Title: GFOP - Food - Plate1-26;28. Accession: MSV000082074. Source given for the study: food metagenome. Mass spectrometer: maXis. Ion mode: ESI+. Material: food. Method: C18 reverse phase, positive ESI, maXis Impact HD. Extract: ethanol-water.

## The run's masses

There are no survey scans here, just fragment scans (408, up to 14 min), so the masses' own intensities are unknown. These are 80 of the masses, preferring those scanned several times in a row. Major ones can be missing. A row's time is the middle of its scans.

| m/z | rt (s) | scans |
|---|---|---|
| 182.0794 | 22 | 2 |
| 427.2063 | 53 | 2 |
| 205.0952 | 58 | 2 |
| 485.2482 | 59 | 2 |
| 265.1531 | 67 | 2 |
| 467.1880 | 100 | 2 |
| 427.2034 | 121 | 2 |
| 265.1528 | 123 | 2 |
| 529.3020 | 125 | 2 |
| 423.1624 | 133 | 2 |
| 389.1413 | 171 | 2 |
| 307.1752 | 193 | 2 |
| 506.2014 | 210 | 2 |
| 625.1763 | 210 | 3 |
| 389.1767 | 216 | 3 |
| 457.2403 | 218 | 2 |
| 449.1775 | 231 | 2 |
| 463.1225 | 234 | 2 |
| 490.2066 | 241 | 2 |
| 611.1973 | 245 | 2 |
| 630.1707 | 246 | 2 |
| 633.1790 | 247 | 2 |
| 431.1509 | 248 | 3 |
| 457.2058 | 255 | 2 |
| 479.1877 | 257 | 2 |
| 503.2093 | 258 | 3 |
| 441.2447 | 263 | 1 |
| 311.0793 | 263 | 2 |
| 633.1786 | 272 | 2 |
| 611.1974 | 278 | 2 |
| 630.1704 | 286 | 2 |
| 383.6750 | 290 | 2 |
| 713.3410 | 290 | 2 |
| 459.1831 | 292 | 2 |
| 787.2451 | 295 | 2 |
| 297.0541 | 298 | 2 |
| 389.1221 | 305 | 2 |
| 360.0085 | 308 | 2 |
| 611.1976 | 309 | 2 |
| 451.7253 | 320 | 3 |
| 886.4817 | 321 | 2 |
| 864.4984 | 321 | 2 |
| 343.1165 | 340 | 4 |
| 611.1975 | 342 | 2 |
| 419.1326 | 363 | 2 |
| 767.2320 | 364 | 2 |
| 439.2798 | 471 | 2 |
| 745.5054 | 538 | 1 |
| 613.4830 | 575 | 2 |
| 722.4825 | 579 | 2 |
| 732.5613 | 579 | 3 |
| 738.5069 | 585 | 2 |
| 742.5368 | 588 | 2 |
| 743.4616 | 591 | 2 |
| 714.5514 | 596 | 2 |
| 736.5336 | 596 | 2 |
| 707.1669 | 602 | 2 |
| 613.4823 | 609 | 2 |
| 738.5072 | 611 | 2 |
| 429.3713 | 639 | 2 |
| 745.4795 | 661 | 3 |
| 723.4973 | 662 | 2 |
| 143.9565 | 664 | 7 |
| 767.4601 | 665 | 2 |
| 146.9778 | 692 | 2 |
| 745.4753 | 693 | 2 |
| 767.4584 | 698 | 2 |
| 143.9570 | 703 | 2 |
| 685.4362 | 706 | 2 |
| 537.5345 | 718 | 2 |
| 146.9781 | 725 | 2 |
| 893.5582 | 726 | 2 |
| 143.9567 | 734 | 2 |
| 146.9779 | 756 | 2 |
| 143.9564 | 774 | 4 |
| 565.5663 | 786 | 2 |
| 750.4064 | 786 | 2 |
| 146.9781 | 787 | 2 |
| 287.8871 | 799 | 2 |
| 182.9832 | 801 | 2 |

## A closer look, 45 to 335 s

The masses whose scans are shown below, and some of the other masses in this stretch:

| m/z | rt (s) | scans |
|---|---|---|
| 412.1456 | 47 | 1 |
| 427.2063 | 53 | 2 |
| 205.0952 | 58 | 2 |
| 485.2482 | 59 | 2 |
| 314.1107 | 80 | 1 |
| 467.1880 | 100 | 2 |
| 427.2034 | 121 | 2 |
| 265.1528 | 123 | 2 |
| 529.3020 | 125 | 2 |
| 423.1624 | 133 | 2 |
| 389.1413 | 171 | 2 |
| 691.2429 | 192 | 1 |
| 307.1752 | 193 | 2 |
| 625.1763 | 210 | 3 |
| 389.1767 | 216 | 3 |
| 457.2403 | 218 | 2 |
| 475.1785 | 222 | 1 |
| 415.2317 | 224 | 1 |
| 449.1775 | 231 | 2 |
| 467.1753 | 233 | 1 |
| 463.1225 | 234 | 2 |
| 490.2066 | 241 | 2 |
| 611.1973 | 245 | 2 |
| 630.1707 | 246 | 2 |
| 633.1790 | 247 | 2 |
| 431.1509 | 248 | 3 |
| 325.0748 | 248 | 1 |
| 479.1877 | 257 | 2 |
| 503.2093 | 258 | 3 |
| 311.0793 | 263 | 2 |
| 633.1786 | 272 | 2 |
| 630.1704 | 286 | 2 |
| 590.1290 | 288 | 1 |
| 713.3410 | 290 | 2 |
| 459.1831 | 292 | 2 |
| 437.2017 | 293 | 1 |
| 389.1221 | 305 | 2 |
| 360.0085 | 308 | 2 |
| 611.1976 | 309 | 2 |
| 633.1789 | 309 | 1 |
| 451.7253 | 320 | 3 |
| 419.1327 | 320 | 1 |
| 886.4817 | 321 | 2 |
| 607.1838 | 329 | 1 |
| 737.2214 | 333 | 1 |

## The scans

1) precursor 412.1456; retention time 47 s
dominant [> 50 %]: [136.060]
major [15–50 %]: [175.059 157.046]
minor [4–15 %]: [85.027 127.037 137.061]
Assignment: Tentative composition C16H22N5O8+.
Assigned peaks:
- 127.037 C6H7O3+
- 85.027 C4H5O2+

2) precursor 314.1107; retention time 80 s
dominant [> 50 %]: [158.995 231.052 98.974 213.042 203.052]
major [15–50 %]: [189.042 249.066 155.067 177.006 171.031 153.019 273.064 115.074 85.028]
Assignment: Tentative composition C14H17N3NaO4+. This ion alone may not settle the call.
Assigned peaks:
- 115.074 C6H11O2+ (C8H6N3NaO2 lost)
- 85.028 C4H5O2+

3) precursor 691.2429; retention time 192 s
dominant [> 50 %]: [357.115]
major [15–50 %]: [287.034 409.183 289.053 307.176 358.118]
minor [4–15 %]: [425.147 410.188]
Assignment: Likely formula C14H22O9 ([2M+Na]+, ion C28H44NaO18+). This ion alone may not settle the call.
Assigned peaks:
- 425.147 C13H29O15+
- 289.053 C11H13O9+

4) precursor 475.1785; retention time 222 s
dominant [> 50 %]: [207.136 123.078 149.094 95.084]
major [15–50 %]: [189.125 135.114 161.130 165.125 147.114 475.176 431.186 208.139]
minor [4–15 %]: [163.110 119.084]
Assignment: Likely formula C21H30O12 ([M+H]+, ion C21H31O12+). This scan alone may not settle the call.
Assigned peaks:
- 475.176 precursor
- 431.186 C20H31O10+ (CO2 lost)
- 207.136 C13H19O2+
- 189.125 C13H17O+
- 165.125 C11H17O+
- 163.110 C11H15O+
- 161.130 C12H17+
- 149.094 C10H13O+
- 147.114 C11H15+
- 135.114 C10H15+
- 123.078 C8H11O+
- 119.084 C9H11+
- 95.084 C7H11+

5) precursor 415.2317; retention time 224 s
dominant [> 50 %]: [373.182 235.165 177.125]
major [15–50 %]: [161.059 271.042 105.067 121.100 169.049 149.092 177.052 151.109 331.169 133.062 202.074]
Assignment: Tentative composition C21H35O8+.
Assigned peaks:
- 373.182 C18H29O8+ (C3H6 lost)
- 331.169 C16H27O7+ (C5H8O lost)
- 235.165 C15H23O2+ (C6H12O6 lost)
- 177.125 C12H17O+
- 177.052 C10H9O3+
- 169.049 C8H9O4+
- 161.059 C10H9O2+
- 151.109 C10H15O+
- 133.062 C9H9O+
- 121.100 C9H13+
- 105.067 C8H9+

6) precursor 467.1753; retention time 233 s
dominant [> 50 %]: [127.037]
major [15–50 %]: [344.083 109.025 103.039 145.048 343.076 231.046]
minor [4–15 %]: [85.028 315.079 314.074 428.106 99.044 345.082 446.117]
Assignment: Likely formula C19H30O13 ([M+H]+, ion C19H31O13+).
Assigned peaks:
- 231.046 C9H11O7+
- 145.048 C6H9O4+
- 127.037 C6H7O3+
- 109.025 C6H5O2+
- 103.039 C4H7O3+
- 99.044 C5H7O2+
- 85.028 C4H5O2+

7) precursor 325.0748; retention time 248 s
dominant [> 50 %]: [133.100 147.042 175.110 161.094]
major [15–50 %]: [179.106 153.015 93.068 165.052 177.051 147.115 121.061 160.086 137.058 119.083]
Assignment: Candidate ion formulas, none certain: C15H15ClFN2O3+ 0.68; C14H15FN2O4P+ 0.26. The first would be C15H14ClFN2O3 as [M+H]+. Assuming C15H15ClFN2O3+: assigned product ions: 179.106 C11H15O2+, 177.051 C10H9O3+, 175.110 C12H15O+, 165.052 C9H9O3+, 147.115 C11H15+, 121.061 C3H9N2O3+, 119.083 C9H11+.

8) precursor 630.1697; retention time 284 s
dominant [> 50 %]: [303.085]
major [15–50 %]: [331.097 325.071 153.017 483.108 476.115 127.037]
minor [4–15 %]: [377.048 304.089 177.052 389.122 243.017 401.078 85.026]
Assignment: Candidate ion formulas, none certain: C26H32NO17+ 0.10.

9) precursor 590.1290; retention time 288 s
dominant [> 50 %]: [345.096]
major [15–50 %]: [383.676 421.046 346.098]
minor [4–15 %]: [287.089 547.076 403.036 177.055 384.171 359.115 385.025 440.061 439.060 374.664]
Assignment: Candidate ion formulas, none certain: C30H24NO12+ 0.09.

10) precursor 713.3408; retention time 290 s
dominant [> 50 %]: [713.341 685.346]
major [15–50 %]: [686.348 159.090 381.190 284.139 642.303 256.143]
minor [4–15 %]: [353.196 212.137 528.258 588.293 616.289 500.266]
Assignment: Likely formula C37H44N8O7 ([M+H]+, ion C37H45N8O7+).
Assigned peaks:
- 256.143 C15H18N3O+
- 212.137 C10H18N3O2+
- 159.090 C10H11N2+
Chance of each structure for C37H44N8O7 [M+H]+:
- CC1NC(=O)CNC(=O)CNC(=O)C(Cc2ccccc2)NC(=O)C(Cc2c[nH]c3ccccc23)NC(=O)C2CCCN2C(=O)C2CCCN2C1=O (in silico) 0.21
- other 0.79

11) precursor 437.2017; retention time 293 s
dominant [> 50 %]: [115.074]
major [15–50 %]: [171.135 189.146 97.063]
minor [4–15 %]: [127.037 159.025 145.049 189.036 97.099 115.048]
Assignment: Candidate ion formulas, none certain: C19H33O11+ 0.63; C20H29N4O7+ 0.10. The first would be C19H32O11 as [M+H]+. Assuming C19H33O11+: fragment formulas: 189.146 C10H21O3+, 189.036 C7H9O6+, 171.135 C10H19O2+, 159.025 C6H7O5+, 145.049 C6H9O4+, 127.037 C6H7O3+, 115.074 C6H11O2+, 97.099 C7H13+, 97.063 C6H9O+.

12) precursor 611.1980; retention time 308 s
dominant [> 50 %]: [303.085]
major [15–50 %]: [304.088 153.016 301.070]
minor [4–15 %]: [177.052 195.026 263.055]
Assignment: Hesperidin, C28H34O15, [M+H]+, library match (level 2). SMILES COc1ccc(C2CC(=O)c3c(O)cc(OC4OC(COC5OC(C)C(O)C(O)C5O)C(O)C(O)C4O)cc3O2)cc1O The spectrum does not separate it from Neohesperidin (COc1ccc(C2CC(=O)c3c(O)cc(OC4OC(CO)C(O)C(O)C4OC4OC(C)C(O)C(O)C4O)cc3O2)cc1O).
Assigned peaks:
- 263.055 C6H15O11+
- 195.026 C9H7O5+
- 177.052 C10H9O3+
- 153.016 C7H5O4+

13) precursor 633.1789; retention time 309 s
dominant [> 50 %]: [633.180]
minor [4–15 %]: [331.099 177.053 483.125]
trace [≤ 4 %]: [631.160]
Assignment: Comes out with scan 12, and together they fit one molecule, C28H34O15, as [M+H]+ there and [M+Na]+ here. [M+Na]+ of C28H34O15; a weak lead is Hesperidin, COc1ccc(C2CC(=O)c3c(O)cc(OC4OC(COC5OC(C)C(O)C(O)C5O)C(O)C(O)C4O)cc3O2)cc1O or something close to it.
Assigned peaks:
- 177.053 C10H9O3+
Chance of each structure for C28H34O15 [M+Na]+:
- Hesperidin, COc1ccc(C2CC(=O)c3c(O)cc(OC4OC(COC5OC(C)C(O)C(O)C5O)C(O)C(O)C4O)cc3O2)cc1O 0.44
- other 0.56

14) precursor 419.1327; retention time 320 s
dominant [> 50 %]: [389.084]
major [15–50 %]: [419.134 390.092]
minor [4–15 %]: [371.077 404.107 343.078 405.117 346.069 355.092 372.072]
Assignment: [M+H]+ of C21H22O9; a weak lead is 7-Hydroxy-3,3',4',5,6,8-hexamethoxyflavone, COc1ccc(-c2oc3c(OC)c(O)c(OC)c(OC)c3c(=O)c2OC)cc1OC or something close to it.
Assigned peaks:
- 405.117 C20H21O9+ (CH2 lost)
- 389.084 C19H17O9+ (C2H6 lost)
- 343.078 C18H15O7+ (C3H8O2 lost)

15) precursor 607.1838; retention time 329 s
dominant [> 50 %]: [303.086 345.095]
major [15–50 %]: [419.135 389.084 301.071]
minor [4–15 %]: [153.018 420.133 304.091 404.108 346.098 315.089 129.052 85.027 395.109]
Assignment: Candidate ion formulas, none certain: C25H35O17+ 0.38.

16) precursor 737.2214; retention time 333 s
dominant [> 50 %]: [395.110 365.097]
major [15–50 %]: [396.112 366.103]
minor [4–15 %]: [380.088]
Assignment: Candidate ion formulas, none certain: C34H41O18+ 0.23; C32H42NaO18+ 0.09; C41H37O13+ 0.08.

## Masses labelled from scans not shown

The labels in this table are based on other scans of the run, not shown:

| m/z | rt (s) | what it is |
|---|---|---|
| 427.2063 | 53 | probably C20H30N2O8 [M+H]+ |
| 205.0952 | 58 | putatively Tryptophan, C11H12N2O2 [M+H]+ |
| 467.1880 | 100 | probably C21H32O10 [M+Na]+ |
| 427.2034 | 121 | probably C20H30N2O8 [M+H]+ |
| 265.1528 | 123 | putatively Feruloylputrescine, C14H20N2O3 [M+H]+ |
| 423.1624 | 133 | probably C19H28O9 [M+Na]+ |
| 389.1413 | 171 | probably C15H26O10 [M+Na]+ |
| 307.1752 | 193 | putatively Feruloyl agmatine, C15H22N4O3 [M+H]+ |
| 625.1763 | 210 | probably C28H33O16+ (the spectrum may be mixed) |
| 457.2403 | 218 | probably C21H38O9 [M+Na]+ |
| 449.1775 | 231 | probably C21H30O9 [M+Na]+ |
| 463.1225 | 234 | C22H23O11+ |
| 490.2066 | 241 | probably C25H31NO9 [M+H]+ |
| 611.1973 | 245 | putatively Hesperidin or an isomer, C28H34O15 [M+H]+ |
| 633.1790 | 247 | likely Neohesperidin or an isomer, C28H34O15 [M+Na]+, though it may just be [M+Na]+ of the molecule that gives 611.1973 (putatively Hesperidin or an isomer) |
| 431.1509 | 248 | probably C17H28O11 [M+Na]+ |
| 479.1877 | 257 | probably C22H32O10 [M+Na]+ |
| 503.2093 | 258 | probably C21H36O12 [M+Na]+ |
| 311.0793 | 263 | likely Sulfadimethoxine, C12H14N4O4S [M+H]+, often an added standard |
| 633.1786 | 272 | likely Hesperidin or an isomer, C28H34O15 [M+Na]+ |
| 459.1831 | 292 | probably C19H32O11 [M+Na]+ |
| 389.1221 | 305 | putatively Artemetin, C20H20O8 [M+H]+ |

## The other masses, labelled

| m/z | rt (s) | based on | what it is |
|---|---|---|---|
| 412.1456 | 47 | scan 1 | tentatively C16H22N5O8+ |
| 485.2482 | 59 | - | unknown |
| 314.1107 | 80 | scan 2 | tentatively C14H17N3NaO4+ |
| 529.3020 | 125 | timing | probably [2M+H]+ of the molecule that gives 265.1528 (putatively Feruloylputrescine) |
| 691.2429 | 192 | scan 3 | probably C14H22O9 [2M+Na]+ |
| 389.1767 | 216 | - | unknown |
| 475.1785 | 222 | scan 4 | probably C21H30O12 [M+H]+ |
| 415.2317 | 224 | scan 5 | tentatively C21H35O8+ |
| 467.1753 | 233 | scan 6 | probably C19H30O13 [M+H]+ |
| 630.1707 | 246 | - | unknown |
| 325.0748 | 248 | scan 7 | unknown |
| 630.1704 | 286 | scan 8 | unknown |
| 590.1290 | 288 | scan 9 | unknown |
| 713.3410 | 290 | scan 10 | probably C37H44N8O7 [M+H]+ |
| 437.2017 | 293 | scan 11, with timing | probably [M+H]+ of the molecule that gives 459.1831 (C19H32O11) |
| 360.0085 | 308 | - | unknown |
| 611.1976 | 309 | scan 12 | putatively Hesperidin or an isomer, C28H34O15 [M+H]+ |
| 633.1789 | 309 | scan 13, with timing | probably [M+Na]+ of the molecule that gives 611.1976 (putatively Hesperidin or an isomer) |
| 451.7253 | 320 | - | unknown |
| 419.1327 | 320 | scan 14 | tentatively 7-Hydroxy-3,3',4',5,6,8-hexamethoxyflavone or an isomer, C21H22O9 [M+H]+ |
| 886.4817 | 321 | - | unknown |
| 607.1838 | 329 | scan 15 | unknown |
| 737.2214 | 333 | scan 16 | unknown |

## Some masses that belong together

- At 123 s, 2 masses probably come from one molecule, putatively Feruloylputrescine (C14H20N2O3): 265.1528 [M+H]+ and 529.3020 [2M+H]+.
- At 292 s, 2 masses probably come from one molecule, C19H32O11: 459.1831 [M+Na]+ and 437.2017 [M+H]+.
- At 309 s, 2 masses probably come from one molecule, putatively Hesperidin or an isomer (C28H34O15): 611.1976 [M+H]+ and 633.1789 [M+Na]+.